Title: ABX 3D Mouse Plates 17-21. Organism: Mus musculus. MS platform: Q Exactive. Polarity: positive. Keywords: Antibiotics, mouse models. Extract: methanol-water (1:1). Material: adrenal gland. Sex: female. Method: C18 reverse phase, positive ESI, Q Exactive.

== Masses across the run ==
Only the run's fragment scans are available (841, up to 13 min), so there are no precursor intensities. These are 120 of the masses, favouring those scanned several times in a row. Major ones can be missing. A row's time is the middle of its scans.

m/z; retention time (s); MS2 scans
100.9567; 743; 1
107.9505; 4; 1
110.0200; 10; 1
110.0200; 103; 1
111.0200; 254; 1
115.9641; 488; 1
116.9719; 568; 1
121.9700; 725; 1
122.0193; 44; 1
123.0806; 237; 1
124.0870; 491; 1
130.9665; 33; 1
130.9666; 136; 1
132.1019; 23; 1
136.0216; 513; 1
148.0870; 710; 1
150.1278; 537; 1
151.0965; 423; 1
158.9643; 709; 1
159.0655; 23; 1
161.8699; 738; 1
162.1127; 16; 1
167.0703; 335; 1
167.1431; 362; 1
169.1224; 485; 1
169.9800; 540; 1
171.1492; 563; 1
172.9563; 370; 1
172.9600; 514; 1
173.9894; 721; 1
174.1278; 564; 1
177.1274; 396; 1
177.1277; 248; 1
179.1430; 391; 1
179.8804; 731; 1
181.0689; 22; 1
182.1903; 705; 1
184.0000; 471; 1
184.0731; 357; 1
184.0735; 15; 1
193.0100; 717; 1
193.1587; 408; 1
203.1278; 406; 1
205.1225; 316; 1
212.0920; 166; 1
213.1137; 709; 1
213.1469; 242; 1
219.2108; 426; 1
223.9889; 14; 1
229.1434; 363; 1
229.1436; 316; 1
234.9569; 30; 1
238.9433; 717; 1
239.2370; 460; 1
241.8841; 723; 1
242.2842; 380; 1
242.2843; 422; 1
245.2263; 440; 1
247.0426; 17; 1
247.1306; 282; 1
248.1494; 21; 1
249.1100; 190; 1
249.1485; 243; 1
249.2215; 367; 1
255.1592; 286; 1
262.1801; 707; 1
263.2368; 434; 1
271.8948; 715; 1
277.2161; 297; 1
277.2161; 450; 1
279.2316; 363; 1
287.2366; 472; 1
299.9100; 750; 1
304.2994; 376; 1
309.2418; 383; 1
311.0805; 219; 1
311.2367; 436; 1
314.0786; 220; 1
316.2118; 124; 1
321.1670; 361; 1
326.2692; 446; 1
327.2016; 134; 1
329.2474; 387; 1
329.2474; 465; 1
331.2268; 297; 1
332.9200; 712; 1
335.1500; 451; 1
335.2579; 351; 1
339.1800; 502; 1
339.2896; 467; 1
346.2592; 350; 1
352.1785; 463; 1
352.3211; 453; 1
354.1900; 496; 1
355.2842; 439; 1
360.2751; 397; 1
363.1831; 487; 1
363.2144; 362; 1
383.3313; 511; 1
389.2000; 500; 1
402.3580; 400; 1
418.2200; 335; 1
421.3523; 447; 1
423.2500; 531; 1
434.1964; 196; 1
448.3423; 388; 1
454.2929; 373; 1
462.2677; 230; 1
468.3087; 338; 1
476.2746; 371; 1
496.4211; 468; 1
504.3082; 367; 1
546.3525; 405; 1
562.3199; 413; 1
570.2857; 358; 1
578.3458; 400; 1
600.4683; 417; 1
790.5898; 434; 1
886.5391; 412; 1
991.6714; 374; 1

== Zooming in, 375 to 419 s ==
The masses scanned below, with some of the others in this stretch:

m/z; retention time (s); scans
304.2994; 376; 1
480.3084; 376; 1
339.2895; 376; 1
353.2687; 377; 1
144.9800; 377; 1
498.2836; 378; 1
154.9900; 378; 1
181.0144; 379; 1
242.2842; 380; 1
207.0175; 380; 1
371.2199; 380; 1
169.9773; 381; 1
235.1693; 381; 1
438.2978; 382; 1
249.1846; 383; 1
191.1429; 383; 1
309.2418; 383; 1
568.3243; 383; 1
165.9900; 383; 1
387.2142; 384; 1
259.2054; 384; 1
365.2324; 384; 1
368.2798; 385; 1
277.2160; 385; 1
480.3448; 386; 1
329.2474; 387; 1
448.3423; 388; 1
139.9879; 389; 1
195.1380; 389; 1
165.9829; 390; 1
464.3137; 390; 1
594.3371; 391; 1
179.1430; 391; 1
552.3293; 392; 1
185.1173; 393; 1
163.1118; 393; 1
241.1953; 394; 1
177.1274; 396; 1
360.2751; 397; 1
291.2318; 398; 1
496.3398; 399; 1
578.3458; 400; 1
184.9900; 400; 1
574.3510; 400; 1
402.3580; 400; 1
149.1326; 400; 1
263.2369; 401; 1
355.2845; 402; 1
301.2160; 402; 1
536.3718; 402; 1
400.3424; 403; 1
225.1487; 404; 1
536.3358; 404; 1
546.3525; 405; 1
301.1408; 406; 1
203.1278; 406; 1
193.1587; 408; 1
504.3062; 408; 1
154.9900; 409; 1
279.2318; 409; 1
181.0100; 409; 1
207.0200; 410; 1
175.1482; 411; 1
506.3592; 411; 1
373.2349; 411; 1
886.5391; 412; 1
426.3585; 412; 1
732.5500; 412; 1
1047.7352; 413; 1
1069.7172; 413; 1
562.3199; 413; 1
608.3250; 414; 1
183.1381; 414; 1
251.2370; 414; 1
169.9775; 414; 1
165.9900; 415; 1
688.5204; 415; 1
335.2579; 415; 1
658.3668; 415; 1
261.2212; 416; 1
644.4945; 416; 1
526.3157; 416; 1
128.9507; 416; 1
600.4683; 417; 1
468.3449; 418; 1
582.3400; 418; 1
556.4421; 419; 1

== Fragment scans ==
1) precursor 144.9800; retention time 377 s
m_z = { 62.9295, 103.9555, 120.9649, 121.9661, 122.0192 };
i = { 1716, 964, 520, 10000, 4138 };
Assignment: Reads as inorganic or metal-containing ion. Estimated probability 0.80.

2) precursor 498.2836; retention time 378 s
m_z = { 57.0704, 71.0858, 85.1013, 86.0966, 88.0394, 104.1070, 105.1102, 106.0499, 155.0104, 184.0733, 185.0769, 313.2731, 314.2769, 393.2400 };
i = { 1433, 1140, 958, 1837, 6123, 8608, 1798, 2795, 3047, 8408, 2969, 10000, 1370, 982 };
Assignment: Assigned ions: 313.2731 C19H37O3+, 184.0733 C5H15NO4P+, 155.0104 C3H8O5P+, 106.0499 C3H8NO3+, 104.1070 C5H14NO+, 88.0394 C3H6NO2+. A weak lead: LPS 16:0, C22H44NO9P, [M+H]+. Estimated probability 0.55.

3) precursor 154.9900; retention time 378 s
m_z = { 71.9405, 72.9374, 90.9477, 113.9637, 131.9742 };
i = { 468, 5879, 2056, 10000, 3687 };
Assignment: Reads as inorganic or metal-containing ion. Estimated probability 0.80.

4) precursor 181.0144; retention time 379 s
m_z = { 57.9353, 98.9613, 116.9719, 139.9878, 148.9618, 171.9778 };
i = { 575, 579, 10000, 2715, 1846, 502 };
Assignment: Reads as inorganic or metal-containing ion. Estimated probability 0.80.

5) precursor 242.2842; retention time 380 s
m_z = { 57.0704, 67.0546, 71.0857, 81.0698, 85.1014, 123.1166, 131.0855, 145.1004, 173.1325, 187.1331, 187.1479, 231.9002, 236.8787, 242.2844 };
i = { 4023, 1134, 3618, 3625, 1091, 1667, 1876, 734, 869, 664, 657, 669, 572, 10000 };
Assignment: Fragment formulas: 85.1014 C6H13+, 71.0857 C5H11+, 57.0704 C4H9+. Ion formula C16H36N+; adduct and structure open.

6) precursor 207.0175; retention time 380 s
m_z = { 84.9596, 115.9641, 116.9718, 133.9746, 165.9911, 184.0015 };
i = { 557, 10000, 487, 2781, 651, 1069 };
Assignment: Reads as inorganic or metal-containing ion. Estimated probability 0.80.

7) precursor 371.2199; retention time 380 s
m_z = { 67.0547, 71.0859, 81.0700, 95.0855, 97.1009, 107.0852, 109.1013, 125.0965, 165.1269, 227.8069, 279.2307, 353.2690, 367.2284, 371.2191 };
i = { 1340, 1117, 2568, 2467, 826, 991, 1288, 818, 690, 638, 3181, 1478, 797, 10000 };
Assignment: Low-mass fragments fit 109.1013 C8H13+, 95.0855 C7H11+, 81.0700 C6H9+, 71.0859 C5H11+, 67.0547 C5H7+. No confident formula. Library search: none.

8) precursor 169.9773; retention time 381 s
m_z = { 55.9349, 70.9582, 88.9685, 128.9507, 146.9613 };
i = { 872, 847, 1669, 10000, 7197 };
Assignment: Reads as inorganic or metal-containing ion. Estimated probability 0.80.

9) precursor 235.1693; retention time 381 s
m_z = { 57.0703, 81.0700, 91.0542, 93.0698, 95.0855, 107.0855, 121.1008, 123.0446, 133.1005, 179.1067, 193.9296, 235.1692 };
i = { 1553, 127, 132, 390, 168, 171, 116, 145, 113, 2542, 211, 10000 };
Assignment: Neutral losses: C4H8 to 179.1067. Fragments: 179.1067 C11H15O2+, 107.0855 C8H11+, 93.0698 C7H9+, 57.0703 C4H9+. [M+H]+ of C15H22O2, probably 3,5-Ditert-butyl-4-hydroxybenzaldehyde, CC(C)(C)c1cc(C=O)cc(C(C)(C)C)c1O. Estimated probability 0.85.
Possible structures for C15H22O2 [M+H]+ (probability): 3,5-Ditert-butyl-4-hydroxybenzaldehyde, CC(C)(C)c1cc(C=O)cc(C(C)(C)C)c1O (85%) | 3,5-Di-tert-butylsalicylaldehyde, CC(C)(C)c1cc(C=O)c(O)c(C(C)(C)C)c1 (6%) | something else (9%)

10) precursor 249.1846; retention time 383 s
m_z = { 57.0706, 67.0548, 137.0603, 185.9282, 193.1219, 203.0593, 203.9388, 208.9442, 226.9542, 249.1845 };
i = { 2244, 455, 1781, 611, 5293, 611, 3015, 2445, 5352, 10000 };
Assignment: Neutral losses: C4H8 to 193.1219. Peaks explained: 193.1219 C12H17O2+, 137.0603 C8H9O2+, 57.0706 C4H9+. Best ion formula, uncertain: C16H25O2+.

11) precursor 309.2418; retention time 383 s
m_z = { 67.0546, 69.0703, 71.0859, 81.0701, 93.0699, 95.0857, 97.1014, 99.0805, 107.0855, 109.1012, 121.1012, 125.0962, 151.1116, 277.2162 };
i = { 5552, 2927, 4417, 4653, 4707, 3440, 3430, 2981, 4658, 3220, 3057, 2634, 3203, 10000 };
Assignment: Neutral losses: CH4O to 277.2162. Assigned product ions: 277.2162 C18H29O2+, 107.0855 C8H11+, 93.0699 C7H9+, 67.0546 C5H7+. A weak lead: FA 18:3;O methyl ester, C19H32O3, [M+H]+. Estimated probability 0.63.

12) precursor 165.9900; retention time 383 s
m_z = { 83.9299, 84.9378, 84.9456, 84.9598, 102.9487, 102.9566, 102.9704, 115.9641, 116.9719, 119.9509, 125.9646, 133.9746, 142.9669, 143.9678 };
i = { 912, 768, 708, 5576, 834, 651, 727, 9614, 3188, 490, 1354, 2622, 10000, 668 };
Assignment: Reads as inorganic or metal-containing ion. Estimated probability 0.80.

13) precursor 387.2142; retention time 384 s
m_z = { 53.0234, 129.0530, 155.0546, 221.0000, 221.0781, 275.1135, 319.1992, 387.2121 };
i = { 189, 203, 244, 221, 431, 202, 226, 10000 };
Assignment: Assigned ions: 221.0781 C10H14NaO4+, 129.0530 C4H10NaO3+. Best ion formula, uncertain: C21H32NaO5+.

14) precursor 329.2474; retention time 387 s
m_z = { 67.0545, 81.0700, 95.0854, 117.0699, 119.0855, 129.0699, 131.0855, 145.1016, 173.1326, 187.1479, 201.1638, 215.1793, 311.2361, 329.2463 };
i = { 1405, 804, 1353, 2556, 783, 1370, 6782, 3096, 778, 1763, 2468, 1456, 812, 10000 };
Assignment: Neutral losses: H2O to 311.2361. Peaks explained: 145.1016 C11H13+, 131.0855 C10H11+, 117.0699 C9H9+. Probably FA 22:5;O, C22H34O3, as [M+H-H2O]+. Estimated probability 0.81.

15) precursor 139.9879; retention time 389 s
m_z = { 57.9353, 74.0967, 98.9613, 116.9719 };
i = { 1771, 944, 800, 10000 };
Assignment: Reads as inorganic or metal-containing ion. This scan alone may not settle the call. Estimated probability 0.78.

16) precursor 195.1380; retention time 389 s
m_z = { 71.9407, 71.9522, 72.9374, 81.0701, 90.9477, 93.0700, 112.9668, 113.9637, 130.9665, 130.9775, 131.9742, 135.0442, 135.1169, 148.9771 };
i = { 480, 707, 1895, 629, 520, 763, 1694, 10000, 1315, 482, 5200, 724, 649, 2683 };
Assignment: Fragments: 135.1169 C10H15+, 93.0700 C7H9+, 81.0701 C6H9+. Ion C12H19O2+, likely [M+H]+ of C12H18O2; structure open. Much of the strong signal is not assigned to this ion.

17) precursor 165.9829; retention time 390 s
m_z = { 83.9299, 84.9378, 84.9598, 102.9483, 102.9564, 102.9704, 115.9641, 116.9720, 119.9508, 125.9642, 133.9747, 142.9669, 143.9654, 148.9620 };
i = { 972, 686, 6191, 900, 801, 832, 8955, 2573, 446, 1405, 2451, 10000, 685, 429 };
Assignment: Reads as inorganic or metal-containing ion. Estimated probability 0.80.

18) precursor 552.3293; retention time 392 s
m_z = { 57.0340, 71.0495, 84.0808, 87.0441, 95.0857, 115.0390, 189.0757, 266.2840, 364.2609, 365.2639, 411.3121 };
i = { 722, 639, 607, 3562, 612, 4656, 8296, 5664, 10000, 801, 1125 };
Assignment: Peaks explained: 364.2609 C18H39NO4P+, 189.0757 C8H13O5+. Best ion formula, uncertain: C26H51NO9P+. Estimated probability 0.58.

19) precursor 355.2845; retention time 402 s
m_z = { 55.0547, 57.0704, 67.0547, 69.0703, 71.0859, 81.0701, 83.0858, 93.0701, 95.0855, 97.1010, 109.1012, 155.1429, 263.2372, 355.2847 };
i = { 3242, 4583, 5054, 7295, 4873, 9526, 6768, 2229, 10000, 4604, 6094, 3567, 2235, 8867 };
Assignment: Fragments: 95.0855 C7H11+, 83.0858 C6H11+, 81.0701 C6H9+, 69.0703 C5H9+. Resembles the [M+H-H2O]+ spectrum of MG 18:1 (m/z 339.2894); the precursor differs by +O. Ion formula C21H39O4+. Reads as an extra oxygen (hydroxylated or oxidized form). The link is tentative.

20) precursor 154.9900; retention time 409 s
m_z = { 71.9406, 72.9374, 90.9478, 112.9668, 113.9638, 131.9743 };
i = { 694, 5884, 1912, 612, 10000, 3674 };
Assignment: Reads as inorganic or metal-containing ion. Estimated probability 0.80.

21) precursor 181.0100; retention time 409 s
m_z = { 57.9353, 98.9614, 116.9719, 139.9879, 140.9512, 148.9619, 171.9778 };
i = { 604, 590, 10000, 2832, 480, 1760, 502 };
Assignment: Reads as inorganic or metal-containing ion. Estimated probability 0.80.

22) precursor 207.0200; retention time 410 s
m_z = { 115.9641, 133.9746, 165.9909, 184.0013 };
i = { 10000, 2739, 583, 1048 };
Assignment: Reads as inorganic or metal-containing ion. This scan alone may not settle the call. Estimated probability 0.78.

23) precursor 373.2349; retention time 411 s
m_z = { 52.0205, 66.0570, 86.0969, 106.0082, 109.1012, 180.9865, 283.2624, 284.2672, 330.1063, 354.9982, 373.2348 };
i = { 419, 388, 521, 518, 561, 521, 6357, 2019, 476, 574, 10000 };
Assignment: Best ion formula, uncertain: C21H34NaO4+. This scan alone may not settle the call.

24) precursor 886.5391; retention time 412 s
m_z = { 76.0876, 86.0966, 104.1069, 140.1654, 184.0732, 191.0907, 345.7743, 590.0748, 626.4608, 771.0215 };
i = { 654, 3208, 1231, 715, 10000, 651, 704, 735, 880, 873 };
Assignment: Low-mass fragments fit 104.1069 C5H14NO+, 86.0966 C5H12N+. No confident formula. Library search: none.

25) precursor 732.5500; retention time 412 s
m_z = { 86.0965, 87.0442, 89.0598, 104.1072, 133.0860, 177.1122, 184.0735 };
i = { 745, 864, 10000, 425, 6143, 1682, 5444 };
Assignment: Low-mass fragments fit 133.0860 C6H13O3+, 89.0598 C4H9O2+, 87.0442 C4H7O2+, 86.0965 C5H12N+. No confident formula. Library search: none.

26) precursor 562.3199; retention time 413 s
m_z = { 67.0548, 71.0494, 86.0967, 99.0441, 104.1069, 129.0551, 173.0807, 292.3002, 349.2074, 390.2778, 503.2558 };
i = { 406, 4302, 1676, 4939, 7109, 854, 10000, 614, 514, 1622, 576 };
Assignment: Tentative formulas, best first: C31H48NO6S+ 0.73. Top candidate: [M+H]+ of C31H47NO6S. Assuming C31H48NO6S+: fragments: 173.0807 C8H13O4+, 104.1069 C5H14NO+, 99.0441 C5H7O2+, 71.0494 C4H7O+. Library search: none.

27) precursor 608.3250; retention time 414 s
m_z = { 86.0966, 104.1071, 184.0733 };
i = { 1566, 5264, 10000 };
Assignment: Low-mass fragments fit 104.1071 C5H14NO+, 86.0966 C5H12N+. No confident formula. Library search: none.

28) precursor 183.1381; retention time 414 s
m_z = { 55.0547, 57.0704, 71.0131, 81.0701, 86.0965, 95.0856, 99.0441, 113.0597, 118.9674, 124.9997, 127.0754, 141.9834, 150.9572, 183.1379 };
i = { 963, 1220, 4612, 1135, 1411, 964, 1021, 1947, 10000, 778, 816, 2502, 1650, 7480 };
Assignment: Low-mass fragments fit 113.0597 C6H9O2+, 99.0441 C5H7O2+, 81.0701 C6H9+, 71.0131 C3H3O2+, 57.0704 C4H9+. No confident formula. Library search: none.

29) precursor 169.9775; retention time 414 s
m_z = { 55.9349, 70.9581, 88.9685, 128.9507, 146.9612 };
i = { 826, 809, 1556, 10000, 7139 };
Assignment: Reads as inorganic or metal-containing ion. Estimated probability 0.80.

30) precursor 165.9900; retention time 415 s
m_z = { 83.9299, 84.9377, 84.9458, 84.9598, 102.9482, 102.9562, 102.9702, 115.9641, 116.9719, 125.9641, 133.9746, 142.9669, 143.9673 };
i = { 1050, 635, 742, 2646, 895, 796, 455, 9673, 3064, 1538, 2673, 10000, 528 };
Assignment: Reads as inorganic or metal-containing ion. Estimated probability 0.80.

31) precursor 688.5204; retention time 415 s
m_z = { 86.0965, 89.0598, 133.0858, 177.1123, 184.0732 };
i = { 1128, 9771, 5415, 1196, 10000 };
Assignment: Low-mass fragments fit 133.0858 C6H13O3+, 89.0598 C4H9O2+, 86.0965 C5H12N+. No confident formula. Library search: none.

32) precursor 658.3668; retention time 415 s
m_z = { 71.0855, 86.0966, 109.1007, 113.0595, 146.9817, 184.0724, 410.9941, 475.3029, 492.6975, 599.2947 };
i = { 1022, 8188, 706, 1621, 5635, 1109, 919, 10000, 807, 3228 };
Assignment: Neutral losses: C3H9N to 599.2947. Fragments: 599.2947 C28H49NaO10P+, 146.9817 C2H5NaO4P+, 86.0966 C5H12N+. Best ion formula, uncertain: C31H58NNaO10P+.

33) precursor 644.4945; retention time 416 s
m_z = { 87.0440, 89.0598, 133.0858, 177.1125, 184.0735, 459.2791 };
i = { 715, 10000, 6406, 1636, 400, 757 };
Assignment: Ion C32H70NO11+, likely [M+NH4]+ of C32H66O11; structure open. Estimated probability 0.89. Likely class: Organooxygen compounds.
Possible structures for C32H66O11 [M+NH4]+ (probability): CCCCCCCCCCCCOCCOCCOCCOCCOCCOCCOCCOCCOCCOCCO (37%) | CC(C)CC(C)CC(CC(C)C)OCCOCCOCCOCCOCCOCCOCCOCCOCCOCCO (6%) | CCCCCCCCCCC(C)OCCOCCOCCOCCOCCOCCOCCOCCOCCOCCO (in silico) (4%) | something else (53%)

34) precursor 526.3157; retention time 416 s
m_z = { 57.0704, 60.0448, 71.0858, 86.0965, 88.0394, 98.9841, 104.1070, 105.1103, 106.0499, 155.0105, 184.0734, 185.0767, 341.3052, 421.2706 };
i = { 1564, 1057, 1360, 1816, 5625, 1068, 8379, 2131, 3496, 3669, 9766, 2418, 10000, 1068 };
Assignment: Assigned product ions: 341.3052 C21H41O3+, 184.0734 C5H15NO4P+, 155.0105 C3H8O5P+, 106.0499 C3H8NO3+, 104.1070 C5H14NO+, 88.0394 C3H6NO2+. A weak lead: LPS 18:0, C24H48NO9P, [M+H]+. Estimated probability 0.91.

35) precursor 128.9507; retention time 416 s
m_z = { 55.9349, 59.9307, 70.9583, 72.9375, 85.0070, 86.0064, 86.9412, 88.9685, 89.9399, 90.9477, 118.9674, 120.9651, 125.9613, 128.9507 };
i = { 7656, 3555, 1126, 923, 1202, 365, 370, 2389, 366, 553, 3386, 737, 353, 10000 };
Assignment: Reads as inorganic or metal-containing ion. Estimated probability 0.80.

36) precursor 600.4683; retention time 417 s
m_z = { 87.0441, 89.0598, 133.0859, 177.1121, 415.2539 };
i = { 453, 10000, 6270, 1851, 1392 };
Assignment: Assigned ions: 133.0859 C6H13O3+, 89.0598 C4H9O2+. [M+NH4]+ of C30H62O10; probably Polidocanol, CCCCCCCCCCCCOCCOCCOCCOCCOCCOCCOCCOCCOCCO or a near isomer. Estimated probability 0.86. Likely class: Organooxygen compounds.

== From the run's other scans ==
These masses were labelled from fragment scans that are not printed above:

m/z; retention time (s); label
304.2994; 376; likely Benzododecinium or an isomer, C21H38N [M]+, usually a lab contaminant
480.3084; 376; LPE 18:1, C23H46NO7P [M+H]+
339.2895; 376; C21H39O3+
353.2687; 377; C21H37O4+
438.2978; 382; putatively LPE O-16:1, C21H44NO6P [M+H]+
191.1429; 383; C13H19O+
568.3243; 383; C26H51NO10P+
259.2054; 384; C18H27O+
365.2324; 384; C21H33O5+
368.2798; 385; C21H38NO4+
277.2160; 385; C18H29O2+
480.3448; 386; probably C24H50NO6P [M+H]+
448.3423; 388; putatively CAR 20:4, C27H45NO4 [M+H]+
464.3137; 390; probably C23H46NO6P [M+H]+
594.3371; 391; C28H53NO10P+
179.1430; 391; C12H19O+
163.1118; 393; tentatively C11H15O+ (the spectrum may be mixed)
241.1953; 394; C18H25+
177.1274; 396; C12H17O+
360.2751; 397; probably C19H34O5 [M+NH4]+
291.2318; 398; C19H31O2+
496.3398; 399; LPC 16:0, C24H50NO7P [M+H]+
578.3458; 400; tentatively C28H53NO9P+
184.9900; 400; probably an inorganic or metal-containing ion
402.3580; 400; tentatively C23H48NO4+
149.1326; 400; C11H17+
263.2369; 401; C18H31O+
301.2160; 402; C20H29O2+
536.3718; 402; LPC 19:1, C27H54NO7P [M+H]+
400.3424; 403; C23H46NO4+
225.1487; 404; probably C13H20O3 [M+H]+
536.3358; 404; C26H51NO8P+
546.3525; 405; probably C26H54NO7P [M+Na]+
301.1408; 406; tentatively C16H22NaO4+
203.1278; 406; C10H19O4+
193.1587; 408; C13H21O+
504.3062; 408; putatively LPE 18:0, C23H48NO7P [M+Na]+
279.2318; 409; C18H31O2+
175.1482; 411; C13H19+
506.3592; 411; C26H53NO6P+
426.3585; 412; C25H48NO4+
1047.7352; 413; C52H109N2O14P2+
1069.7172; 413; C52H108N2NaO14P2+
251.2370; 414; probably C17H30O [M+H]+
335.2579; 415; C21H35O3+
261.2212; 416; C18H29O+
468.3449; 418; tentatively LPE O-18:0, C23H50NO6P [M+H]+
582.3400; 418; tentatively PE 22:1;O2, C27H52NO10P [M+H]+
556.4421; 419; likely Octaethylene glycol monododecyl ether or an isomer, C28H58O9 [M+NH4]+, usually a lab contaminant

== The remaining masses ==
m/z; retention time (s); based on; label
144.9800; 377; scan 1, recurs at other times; probably an inorganic or metal-containing ion (perhaps background, or a peak's tail)
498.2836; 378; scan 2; tentatively LPS 16:0, C22H44NO9P [M+H]+
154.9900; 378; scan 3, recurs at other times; probably an inorganic or metal-containing ion (perhaps background, or a peak's tail)
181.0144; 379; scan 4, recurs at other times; probably an inorganic or metal-containing ion (perhaps background, or a peak's tail)
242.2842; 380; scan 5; probably C16H36N+
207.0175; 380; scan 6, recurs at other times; probably an inorganic or metal-containing ion (perhaps background, or a peak's tail)
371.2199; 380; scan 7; unknown
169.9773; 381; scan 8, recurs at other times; probably an inorganic or metal-containing ion (perhaps background, or a peak's tail)
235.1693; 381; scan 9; likely 3,5-Ditert-butyl-4-hydroxybenzaldehyde, C15H22O2 [M+H]+, usually a lab contaminant
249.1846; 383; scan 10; tentatively C16H25O2+
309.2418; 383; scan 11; tentatively FA 18:3;O methyl ester, C19H32O3 [M+H]+
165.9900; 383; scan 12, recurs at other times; probably an inorganic or metal-containing ion (perhaps background, or a peak's tail)
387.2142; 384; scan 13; tentatively C21H32NaO5+
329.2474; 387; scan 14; likely FA 22:5;O, C22H34O3 [M+H-H2O]+
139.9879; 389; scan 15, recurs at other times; probably an inorganic or metal-containing ion (perhaps background, or a peak's tail)
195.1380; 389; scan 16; probably C12H18O2 [M+H]+ (the spectrum may be mixed)
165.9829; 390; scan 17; probably an inorganic or metal-containing ion
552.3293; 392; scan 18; tentatively C26H51NO9P+
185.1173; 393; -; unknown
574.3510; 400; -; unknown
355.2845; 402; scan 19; C21H39O4+
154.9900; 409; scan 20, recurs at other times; probably an inorganic or metal-containing ion (perhaps background, or a peak's tail)
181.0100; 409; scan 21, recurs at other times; probably an inorganic or metal-containing ion (perhaps background, or a peak's tail)
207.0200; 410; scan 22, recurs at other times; probably an inorganic or metal-containing ion (perhaps background, or a peak's tail)
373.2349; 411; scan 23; tentatively C21H34NaO4+
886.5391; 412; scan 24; unknown
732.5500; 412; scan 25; unknown
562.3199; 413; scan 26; unknown
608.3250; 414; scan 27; unknown
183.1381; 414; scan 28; unknown
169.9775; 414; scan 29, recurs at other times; probably an inorganic or metal-containing ion (perhaps background, or a peak's tail)
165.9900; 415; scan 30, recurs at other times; probably an inorganic or metal-containing ion (perhaps background, or a peak's tail)
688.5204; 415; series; probably a PEG-type polymer or detergent, one of a series 44.026 Da apart in neutral mass
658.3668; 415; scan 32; tentatively C31H58NNaO10P+
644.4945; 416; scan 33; probably C32H66O11 [M+NH4]+, in a PEG-type series, so probably a contaminant
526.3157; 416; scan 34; tentatively LPS 18:0, C24H48NO9P [M+H]+
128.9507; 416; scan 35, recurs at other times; probably an inorganic or metal-containing ion (perhaps background, or a peak's tail)
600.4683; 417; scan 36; likely Polidocanol or an isomer, C30H62O10 [M+NH4]+, usually a lab contaminant